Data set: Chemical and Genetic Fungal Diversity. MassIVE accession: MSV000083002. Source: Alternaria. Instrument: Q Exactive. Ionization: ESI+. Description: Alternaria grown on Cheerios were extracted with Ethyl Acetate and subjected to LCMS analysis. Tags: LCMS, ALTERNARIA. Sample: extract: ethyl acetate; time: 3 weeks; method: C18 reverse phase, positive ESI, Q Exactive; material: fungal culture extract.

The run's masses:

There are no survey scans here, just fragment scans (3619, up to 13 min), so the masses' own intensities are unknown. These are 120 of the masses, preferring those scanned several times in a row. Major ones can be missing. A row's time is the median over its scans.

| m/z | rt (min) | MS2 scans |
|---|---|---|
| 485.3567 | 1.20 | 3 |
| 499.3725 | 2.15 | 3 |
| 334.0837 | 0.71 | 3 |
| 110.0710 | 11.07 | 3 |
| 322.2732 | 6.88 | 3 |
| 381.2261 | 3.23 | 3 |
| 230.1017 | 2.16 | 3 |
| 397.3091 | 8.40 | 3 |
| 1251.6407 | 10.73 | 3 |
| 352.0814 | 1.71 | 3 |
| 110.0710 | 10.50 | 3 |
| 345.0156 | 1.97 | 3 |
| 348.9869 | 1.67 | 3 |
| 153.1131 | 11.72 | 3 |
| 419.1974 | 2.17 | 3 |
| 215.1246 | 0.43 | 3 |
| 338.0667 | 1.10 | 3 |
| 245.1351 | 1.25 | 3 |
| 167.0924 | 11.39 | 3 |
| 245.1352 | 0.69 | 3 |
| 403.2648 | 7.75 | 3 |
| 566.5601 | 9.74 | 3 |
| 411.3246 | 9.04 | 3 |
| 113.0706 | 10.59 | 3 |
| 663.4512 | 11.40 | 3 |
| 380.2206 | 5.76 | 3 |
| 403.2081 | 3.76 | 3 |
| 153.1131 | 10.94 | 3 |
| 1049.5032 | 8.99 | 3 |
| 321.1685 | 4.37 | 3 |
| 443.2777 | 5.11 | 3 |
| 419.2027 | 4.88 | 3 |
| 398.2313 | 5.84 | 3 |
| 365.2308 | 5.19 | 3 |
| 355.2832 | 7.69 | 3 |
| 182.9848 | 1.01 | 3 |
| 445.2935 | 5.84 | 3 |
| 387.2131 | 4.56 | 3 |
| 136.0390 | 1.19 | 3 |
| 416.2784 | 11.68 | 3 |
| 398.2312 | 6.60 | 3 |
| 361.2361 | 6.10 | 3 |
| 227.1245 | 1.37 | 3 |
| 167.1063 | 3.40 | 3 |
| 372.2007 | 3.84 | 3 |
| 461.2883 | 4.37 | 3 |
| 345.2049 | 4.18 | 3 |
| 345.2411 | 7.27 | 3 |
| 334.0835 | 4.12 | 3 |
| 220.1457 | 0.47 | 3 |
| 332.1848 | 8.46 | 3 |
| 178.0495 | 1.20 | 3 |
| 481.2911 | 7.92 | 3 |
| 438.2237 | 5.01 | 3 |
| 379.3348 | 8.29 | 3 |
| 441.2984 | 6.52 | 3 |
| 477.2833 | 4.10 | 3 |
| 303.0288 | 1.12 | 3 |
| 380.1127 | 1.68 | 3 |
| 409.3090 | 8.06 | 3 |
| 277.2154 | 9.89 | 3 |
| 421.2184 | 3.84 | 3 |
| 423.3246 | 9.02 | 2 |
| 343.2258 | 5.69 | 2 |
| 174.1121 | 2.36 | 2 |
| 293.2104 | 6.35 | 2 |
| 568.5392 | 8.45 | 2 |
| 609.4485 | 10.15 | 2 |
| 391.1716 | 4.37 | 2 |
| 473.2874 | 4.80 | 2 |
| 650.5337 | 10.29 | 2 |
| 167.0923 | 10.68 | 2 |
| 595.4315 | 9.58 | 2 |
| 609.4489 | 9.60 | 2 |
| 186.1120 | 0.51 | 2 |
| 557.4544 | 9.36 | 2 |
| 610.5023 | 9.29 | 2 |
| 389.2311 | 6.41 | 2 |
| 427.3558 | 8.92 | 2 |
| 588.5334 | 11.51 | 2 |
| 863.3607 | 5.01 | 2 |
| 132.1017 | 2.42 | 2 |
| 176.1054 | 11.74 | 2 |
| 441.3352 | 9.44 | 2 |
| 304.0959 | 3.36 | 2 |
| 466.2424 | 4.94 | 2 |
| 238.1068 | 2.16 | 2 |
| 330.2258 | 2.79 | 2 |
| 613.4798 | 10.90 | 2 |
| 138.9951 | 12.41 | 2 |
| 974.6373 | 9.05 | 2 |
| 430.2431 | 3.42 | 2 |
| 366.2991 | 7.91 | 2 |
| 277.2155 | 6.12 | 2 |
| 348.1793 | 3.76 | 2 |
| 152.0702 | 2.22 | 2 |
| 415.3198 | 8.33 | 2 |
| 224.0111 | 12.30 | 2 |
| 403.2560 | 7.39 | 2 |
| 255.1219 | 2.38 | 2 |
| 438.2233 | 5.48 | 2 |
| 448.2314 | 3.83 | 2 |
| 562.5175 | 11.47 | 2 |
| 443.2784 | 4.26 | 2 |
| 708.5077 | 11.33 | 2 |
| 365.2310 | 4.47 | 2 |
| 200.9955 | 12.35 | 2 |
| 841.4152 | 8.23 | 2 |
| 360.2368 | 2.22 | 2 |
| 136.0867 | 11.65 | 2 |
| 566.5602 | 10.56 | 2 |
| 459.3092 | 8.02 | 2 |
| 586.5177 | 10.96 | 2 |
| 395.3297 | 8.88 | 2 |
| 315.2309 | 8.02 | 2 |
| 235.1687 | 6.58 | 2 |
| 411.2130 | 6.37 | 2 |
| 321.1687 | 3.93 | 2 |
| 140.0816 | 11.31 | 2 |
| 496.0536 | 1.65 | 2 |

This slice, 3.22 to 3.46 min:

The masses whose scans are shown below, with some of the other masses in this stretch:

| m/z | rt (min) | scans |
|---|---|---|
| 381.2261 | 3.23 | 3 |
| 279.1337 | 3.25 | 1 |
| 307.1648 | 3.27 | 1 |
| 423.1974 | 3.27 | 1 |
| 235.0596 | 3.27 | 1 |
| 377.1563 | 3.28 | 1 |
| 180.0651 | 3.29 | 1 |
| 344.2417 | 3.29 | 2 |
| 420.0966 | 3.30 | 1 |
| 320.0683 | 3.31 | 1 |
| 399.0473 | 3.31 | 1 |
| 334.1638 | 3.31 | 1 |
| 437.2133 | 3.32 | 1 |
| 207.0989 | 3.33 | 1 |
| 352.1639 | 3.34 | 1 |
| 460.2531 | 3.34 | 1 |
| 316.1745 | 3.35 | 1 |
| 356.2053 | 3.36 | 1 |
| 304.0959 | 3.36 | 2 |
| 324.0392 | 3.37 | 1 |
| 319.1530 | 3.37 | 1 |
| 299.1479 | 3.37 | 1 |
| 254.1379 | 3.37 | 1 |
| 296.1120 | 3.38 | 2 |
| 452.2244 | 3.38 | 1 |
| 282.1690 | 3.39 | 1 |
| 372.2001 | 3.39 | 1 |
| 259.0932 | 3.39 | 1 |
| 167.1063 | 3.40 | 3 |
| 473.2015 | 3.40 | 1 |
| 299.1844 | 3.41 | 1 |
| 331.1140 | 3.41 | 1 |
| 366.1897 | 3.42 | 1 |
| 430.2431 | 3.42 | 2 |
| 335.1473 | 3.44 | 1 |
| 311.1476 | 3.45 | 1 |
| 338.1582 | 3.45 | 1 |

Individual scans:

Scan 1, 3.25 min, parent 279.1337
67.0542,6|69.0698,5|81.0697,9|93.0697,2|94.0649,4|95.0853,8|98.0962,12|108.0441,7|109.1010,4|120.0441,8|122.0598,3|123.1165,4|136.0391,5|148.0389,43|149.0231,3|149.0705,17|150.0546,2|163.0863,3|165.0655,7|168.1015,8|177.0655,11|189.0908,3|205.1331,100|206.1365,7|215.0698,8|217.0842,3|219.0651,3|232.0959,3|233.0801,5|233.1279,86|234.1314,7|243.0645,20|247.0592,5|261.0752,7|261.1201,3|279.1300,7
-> Ion formula probably C14H19N2O4+. Confidence 0.69.
Peaks:
- 67.0542: C5H7+
- 69.0698: C5H9+
- 81.0697: C6H9+ (C8H10N2O4 lost)
- 94.0649: C6H8N+ (C8H11NO4 lost)
- 95.0853: C7H11+ (C7H8N2O4 lost)
- 98.0962: C6H12N+ (C8H7NO4 lost)
- 108.0441: C6H6NO+ (C8H13NO3 lost)
- 109.1010: C8H13+ (C6H6N2O4 lost)
- 120.0441: C7H6NO+ (C7H13NO3 lost)
- 136.0391: C7H6NO2+ (C7H13NO2 lost)
- 148.0389: C8H6NO2+ (C6H13NO2 lost)
- 149.0705: C8H9N2O+ (C6H10O3 lost)
- 165.0655: C8H9N2O2+ (C6H10O2 lost)
- 168.1015: C9H14NO2+ (C5H5NO2 lost)
- 177.0655: C9H9N2O2+ (C5H10O2 lost)
- 205.1331: C12H17N2O+ (C2H2O3 lost)
- 215.0698: C13H11O3+
- 233.0801: C13H13O4+ (CH6N2 lost)
- 233.1279: C13H17N2O2+ (CH2O2 lost)
- 279.1300: C14H19N2O4+ (precursor)

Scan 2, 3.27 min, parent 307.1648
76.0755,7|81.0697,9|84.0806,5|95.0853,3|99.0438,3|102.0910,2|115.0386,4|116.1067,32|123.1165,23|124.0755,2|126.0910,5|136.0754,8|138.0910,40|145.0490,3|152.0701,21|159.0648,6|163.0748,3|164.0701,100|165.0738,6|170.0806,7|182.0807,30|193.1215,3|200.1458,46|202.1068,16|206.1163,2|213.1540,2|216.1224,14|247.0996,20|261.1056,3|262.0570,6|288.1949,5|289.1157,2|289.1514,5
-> The ion is C16H23N2O4+. This scan alone may not settle the call. Confidence 0.91.
Peaks:
- 76.0755: C3H10NO+
- 81.0697: C6H9+
- 84.0806: C5H10N+
- 116.1067: C6H14NO+ (C10H9NO3 lost)
- 123.1165: C9H15+ (C7H8N2O4 lost)
- 126.0910: C7H12NO+ (C9H11NO3 lost)
- 136.0754: C8H10NO+ (C8H13NO3 lost)
- 138.0910: C8H12NO+ (C8H11NO3 lost)
- 152.0701: C8H10NO2+ (C8H13NO2 lost)
- 159.0648: C7H11O4+ (C9H12N2 lost)
- 164.0701: C9H10NO2+ (C7H13NO2 lost)
- 170.0806: C8H12NO3+ (C8H11NO lost)
- 182.0807: C9H12NO3+ (C7H11NO lost)
- 202.1068: C9H16NO4+ (C7H7N lost)
- 216.1224: C10H18NO4+ (C6H5N lost)

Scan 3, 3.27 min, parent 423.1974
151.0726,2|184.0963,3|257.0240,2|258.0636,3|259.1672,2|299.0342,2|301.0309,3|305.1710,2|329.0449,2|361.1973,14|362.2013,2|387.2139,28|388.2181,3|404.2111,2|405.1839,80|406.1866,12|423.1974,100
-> Ion C20H32NaO8+, likely [M+Na]+ of C20H32O8; structure open.

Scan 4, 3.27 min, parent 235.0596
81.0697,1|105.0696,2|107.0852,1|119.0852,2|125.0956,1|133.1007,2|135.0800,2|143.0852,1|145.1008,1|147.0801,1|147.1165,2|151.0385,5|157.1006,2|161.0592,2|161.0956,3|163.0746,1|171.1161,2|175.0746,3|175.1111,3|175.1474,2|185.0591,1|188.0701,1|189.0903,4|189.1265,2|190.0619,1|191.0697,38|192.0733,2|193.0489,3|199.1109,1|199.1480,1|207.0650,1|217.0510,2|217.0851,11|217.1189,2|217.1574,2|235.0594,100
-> Ion C12H11O5+, likely [M+H]+ of C12H10O5; structure open. This scan alone may not settle the call. Confidence 0.87.
Peaks:
- 105.0696: C8H9+ (C4H2O5 lost)
- 119.0852: C9H11+ (C3O5 lost)
- 135.0800: C9H11O+ (C3O4 lost)
- 151.0385: C8H7O3+ (C4H4O2 lost)
- 161.0592: C10H9O2+ (C2H2O3 lost)
- 191.0697: C11H11O3+ (CO2 lost)
- 193.0489: C10H9O4+ (C2H2O lost)
- 235.0594: C12H11O5+ (precursor)

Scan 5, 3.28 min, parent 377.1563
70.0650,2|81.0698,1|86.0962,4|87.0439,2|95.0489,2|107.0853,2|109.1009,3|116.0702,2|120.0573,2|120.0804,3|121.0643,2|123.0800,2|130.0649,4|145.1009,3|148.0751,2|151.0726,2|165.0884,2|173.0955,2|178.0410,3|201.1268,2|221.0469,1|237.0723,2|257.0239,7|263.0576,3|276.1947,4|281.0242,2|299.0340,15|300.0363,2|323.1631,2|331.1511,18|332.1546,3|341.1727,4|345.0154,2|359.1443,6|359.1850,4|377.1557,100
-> Losses from the precursor: CH2O2 to 331.1511. Fragments with one fitting formula: 145.1009 C11H13+, 130.0649 C9H8N+, 123.0800 C8H11O+, 121.0643 C8H9O+, 120.0804 C8H10N+, 116.0702 C5H10NO2+, 109.1009 C8H13+, 107.0853 C8H11+, 95.0489 C6H7O+, 87.0439 C4H7O2+, 86.0962 C5H12N+, 81.0698 C6H9+, 70.0650 C4H8N+.

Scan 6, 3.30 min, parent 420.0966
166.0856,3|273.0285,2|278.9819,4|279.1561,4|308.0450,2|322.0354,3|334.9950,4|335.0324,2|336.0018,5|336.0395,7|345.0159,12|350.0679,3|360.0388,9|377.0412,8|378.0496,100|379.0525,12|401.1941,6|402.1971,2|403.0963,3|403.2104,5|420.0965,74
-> Probably not a sample metabolite as such: iron adduct ion, FeC18H24N2O6+. Confidence 0.83.

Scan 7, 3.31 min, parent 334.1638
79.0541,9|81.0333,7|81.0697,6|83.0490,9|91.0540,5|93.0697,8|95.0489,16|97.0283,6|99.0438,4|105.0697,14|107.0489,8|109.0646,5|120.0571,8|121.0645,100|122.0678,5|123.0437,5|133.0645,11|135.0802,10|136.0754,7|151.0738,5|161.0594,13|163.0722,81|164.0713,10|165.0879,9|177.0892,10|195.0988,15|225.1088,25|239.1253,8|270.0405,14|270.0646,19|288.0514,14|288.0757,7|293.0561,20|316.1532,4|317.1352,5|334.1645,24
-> Ion formula probably C18H24NO5+.

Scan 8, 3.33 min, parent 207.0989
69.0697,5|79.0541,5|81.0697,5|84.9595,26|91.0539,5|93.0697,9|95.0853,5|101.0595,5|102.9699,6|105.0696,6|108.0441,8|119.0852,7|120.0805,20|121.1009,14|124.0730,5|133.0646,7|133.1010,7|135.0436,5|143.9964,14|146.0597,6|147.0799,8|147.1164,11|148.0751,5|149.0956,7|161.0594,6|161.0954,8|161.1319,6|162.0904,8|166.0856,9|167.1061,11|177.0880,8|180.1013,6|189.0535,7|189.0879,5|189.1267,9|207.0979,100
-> Losses from the precursor: H2O to 189.0879, CH2O to 177.0880. Fragments with one fitting formula: 101.0595 C5H9O2+, 95.0853 C7H11+, 93.0697 C7H9+, 81.0697 C6H9+, 79.0541 C6H7+, 69.0697 C5H9+.

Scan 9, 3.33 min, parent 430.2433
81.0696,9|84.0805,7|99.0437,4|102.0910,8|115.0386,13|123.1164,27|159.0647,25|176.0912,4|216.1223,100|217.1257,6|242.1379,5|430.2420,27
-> Likely COC(=O)CCC(=O)OCCN1C(C)(C)CC(OC(=O)CCC(=O)OC)CC1(C)C (C21H35NO8, [M+H]+). Confidence 0.78.
Ranked candidates for C21H35NO8 [M+H]+:
- COC(=O)CCC(=O)OCCN1C(C)(C)CC(OC(=O)CCC(=O)OC)CC1(C)C (78%)
- something else (22%)
Peaks:
- 81.0696: C6H9+
- 84.0805: C5H10N+ tetrahydropyridinium (piperidine type)
- 99.0437: C5H7O2+
- 102.0910: C5H12NO+
- 115.0386: C5H7O3+ (*C(=O)CCC(=O)OC)
- 123.1164: C9H15+
- 159.0647: C7H11O4+ (*CCOC(=O)CCC(=O)OC)
- 176.0912: C7H14NO4+
- 216.1223: C10H18NO4+
- 242.1379: C12H20NO4+ (C9H16O4 lost)
- 430.2420: C21H36NO8+ (precursor)

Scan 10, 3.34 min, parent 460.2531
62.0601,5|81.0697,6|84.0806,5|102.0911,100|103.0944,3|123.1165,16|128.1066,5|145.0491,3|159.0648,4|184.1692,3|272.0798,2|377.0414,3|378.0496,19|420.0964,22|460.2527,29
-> Ion C22H38NO9+, likely [M+H]+ of C22H37NO9; structure open. This scan alone may not settle the call. Confidence 0.73.
Ranked candidates for C22H37NO9 [M+H]+:
- COC(=O)CCC(=O)OCCOC(=O)CCC(=O)OCCN1C(C)(C)CC(O)CC1(C)C (in silico) (13%)
- something else (87%)
Peaks:
- 62.0601: C2H8NO+
- 81.0697: C6H9+
- 84.0806: C5H10N+
- 102.0911: C5H12NO+
- 123.1165: C9H15+
- 128.1066: C7H14NO+
- 159.0648: C7H11O4+
- 460.2527: C22H38NO9+ (precursor)

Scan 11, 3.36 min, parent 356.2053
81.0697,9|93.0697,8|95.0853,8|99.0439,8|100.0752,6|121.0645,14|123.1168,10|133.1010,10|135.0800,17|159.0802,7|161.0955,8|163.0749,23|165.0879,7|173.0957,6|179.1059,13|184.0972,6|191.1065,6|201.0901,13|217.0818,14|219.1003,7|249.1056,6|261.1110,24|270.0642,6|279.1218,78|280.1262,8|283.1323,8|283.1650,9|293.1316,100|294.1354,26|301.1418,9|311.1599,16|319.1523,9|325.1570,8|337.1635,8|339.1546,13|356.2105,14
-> The ion is C18H30NO6+. This scan alone may not settle the call.

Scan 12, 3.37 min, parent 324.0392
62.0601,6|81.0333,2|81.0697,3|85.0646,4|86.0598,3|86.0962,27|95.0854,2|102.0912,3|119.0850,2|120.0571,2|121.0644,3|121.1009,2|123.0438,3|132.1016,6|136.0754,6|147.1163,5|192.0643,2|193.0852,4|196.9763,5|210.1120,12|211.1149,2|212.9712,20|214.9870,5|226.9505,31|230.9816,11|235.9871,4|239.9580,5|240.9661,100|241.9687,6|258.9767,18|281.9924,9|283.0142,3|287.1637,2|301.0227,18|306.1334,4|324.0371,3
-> Fragments with one fitting formula: 136.0754 C8H10NO+, 86.0962 C5H12N+, 62.0601 C2H8NO+.

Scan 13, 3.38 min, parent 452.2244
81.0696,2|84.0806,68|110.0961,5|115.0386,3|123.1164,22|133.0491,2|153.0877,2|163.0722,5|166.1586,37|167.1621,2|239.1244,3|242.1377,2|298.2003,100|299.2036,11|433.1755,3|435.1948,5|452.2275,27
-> Comes out with scan 9, and together they fit one molecule, C21H35NO8, as [M+H]+ there and [M+Na]+ here. Tentatively COC(=O)CCC(=O)OCCN1C(C)(C)CC(OC(=O)CCC(=O)OC)CC1(C)C (C21H35NO8, [M+Na]+). Confidence 0.52.
Ranked candidates for C21H35NO8 [M+Na]+:
- COC(=O)CCC(=O)OCCN1C(C)(C)CC(OC(=O)CCC(=O)OC)CC1(C)C (52%)
- something else (48%)
Peaks:
- 84.0806: C5H10N+
- 110.0961: C7H12N+
- 123.1164: C9H15+
- 163.0722: C8H12NaO2+
- 166.1586: C11H20N+
- 298.2003: C16H28NO4+ (C5H7NaO4 lost)
- 452.2275: C21H35NNaO8+ (precursor)

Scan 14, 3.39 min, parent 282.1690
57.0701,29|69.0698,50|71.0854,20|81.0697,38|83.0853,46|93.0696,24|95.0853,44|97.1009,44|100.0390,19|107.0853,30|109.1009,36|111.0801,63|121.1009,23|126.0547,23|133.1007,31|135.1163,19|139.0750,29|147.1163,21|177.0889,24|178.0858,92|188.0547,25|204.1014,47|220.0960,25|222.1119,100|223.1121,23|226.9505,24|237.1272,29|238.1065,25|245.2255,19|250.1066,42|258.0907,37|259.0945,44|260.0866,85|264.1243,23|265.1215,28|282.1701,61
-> The ion is C15H24NO4+. This scan alone may not settle the call. Confidence 0.95.
Peaks:
- 57.0701: C4H9+
- 69.0698: C5H9+
- 71.0854: C5H11+
- 81.0697: C6H9+
- 83.0853: C6H11+ (C9H13NO4 lost)
- 93.0696: C7H9+ (C8H15NO4 lost)
- 95.0853: C7H11+ (C8H13NO4 lost)
- 97.1009: C7H13+ (C8H11NO4 lost)
- 107.0853: C8H11+ (C7H13NO4 lost)
- 109.1009: C8H13+ (C7H11NO4 lost)
- 111.0801: C7H11O+ (C8H13NO3 lost)
- 133.1007: C10H13+ (C5H11NO4 lost)
- 135.1163: C10H15+ (C5H9NO4 lost)
- 139.0750: C8H11O2+ (C7H13NO2 lost)
- 147.1163: C11H15+ (C4H9NO4 lost)
- 178.0858: C10H12NO2+ (C5H12O2 lost)
- 204.1014: C12H14NO2+
- 220.0960: C12H14NO3+
- 222.1119: C12H16NO3+ (C3H8O lost)
- 238.1065: C12H16NO4+ (C3H8 lost)
- 282.1701: C15H24NO4+ (precursor)

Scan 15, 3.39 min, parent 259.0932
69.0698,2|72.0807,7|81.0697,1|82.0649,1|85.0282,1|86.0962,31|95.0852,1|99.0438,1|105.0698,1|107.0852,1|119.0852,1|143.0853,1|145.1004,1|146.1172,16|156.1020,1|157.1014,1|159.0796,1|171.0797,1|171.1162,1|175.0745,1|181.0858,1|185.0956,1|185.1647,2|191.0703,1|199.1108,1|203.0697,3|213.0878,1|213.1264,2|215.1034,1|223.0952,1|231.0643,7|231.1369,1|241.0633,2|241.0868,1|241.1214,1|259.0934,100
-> Fragments with one fitting formula: 86.0962 C5H12N+, 72.0807 C4H10N+, 69.0698 C5H9+.

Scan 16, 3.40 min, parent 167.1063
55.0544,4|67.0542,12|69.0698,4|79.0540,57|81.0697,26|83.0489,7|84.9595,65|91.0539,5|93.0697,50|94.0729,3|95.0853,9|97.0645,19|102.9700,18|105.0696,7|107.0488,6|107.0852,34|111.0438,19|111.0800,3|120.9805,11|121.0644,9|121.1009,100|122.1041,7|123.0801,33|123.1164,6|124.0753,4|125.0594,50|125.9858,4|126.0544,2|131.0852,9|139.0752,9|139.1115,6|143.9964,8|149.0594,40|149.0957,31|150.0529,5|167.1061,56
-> Ion C10H15O2+, likely [M+H]+ of C10H14O2; structure open. Confidence 0.75.
Ranked candidates for C10H14O2 [M+H]+:
- Perillic acid, C=C(C)C1CC=C(C(=O)O)CC1 (20%)
- myrtenic acid, CC1(C)C2CC=C(C(=O)O)C1C2 (6%)
- something else (74%)
Peaks:
- 55.0544: C4H7+ (C6H8O2 lost)
- 67.0542: C5H7+ (C5H8O2 lost)
- 79.0540: C6H7+ (C4H8O2 lost)
- 81.0697: C6H9+ (C4H6O2 lost)
- 83.0489: C5H7O+ (C5H8O lost)
- 91.0539: C7H7+ (C3H8O2 lost)
- 93.0697: C7H9+ (C3H6O2 lost)
- 95.0853: C7H11+ (C3H4O2 lost)
- 97.0645: C6H9O+ (C4H6O lost)
- 105.0696: C8H9+ (C2H6O2 lost)
- 107.0488: C7H7O+ (C3H8O lost)
- 107.0852: C8H11+ (C2H4O2 lost)
- 111.0438: C6H7O2+ (C4H8 lost)
- 121.0644: C8H9O+ (C2H6O lost)
- 123.0801: C8H11O+ (C2H4O lost)
- 123.1164: C9H15+ (CO2 lost)
- 125.0594: C7H9O2+ (C3H6 lost)
- 131.0852: C10H11+ (2 H2O lost)
- 139.0752: C8H11O2+ (C2H4 lost)
- 139.1115: C9H15O+ (CO lost)
- 149.0957: C10H13O+ (H2O lost)
- 167.1061: C10H15O2+ (precursor)

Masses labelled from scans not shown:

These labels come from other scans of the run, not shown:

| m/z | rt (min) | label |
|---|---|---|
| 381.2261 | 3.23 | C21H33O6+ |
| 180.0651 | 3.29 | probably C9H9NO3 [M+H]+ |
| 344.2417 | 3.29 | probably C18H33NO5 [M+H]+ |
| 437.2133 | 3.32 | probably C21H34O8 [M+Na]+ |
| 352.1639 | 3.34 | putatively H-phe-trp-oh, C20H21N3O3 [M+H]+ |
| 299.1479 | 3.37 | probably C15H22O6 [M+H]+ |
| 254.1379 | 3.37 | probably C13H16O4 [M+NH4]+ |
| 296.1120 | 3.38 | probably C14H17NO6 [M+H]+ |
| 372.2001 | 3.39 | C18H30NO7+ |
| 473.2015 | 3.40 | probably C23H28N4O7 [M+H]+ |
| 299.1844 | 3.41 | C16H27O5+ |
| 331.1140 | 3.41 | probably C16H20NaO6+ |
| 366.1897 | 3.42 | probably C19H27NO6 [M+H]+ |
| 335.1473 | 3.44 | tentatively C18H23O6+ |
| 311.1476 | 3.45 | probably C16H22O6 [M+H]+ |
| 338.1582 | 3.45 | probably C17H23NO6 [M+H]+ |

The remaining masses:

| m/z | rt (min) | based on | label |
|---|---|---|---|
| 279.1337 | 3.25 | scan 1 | tentatively C14H19N2O4+ |
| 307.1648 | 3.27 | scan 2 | probably C16H23N2O4+ |
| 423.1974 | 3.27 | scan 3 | probably C20H32O8 [M+Na]+ |
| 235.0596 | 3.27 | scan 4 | probably C12H10O5 [M+H]+ |
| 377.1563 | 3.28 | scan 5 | unassigned |
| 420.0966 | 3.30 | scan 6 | probably an iron adduct ion |
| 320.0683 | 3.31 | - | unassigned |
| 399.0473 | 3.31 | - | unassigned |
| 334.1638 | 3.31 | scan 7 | tentatively C18H24NO5+ |
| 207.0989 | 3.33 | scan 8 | unassigned |
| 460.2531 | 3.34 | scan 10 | probably C22H37NO9 [M+H]+ |
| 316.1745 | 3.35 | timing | probably [M+NH4]+ of the molecule that gives 299.1479 (C15H22O6) |
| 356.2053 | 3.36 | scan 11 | probably C18H30NO6+ |
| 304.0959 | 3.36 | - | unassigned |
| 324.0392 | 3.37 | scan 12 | unassigned |
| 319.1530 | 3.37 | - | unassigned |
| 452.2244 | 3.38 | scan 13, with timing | probably [M+Na]+ of the molecule that gives 430.2431 (C21H35NO8), usually a lab contaminant |
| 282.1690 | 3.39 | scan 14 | probably C15H24NO4+ |
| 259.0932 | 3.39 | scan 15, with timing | probably [M+Na]+ of the molecule that gives 254.1379 (C13H16O4) |
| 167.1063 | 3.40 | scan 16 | probably C10H14O2 [M+H]+ |
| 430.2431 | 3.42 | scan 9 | likely COC(=O)CCC(=O)OCCN1C(C)(C)CC(OC(=O)CCC(=O)OC)CC1(C)C, C21H35NO8 [M+H]+, usually a lab contaminant |

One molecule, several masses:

- At 3.37 min, 2 masses probably come from one molecule, C15H22O6: 299.1479 [M+H]+ and 316.1745 [M+NH4]+.
- At 3.37 min, 2 masses probably come from one molecule, C13H16O4: 254.1379 [M+NH4]+ and 259.0932 [M+Na]+.
- At 3.42 min, 2 masses probably come from one molecule, likely COC(=O)CCC(=O)OCCN1C(C)(C)CC(OC(=O)CCC(=O)OC)CC1(C)C (C21H35NO8), usually a lab contaminant: 430.2431 [M+H]+ and 452.2244 [M+Na]+.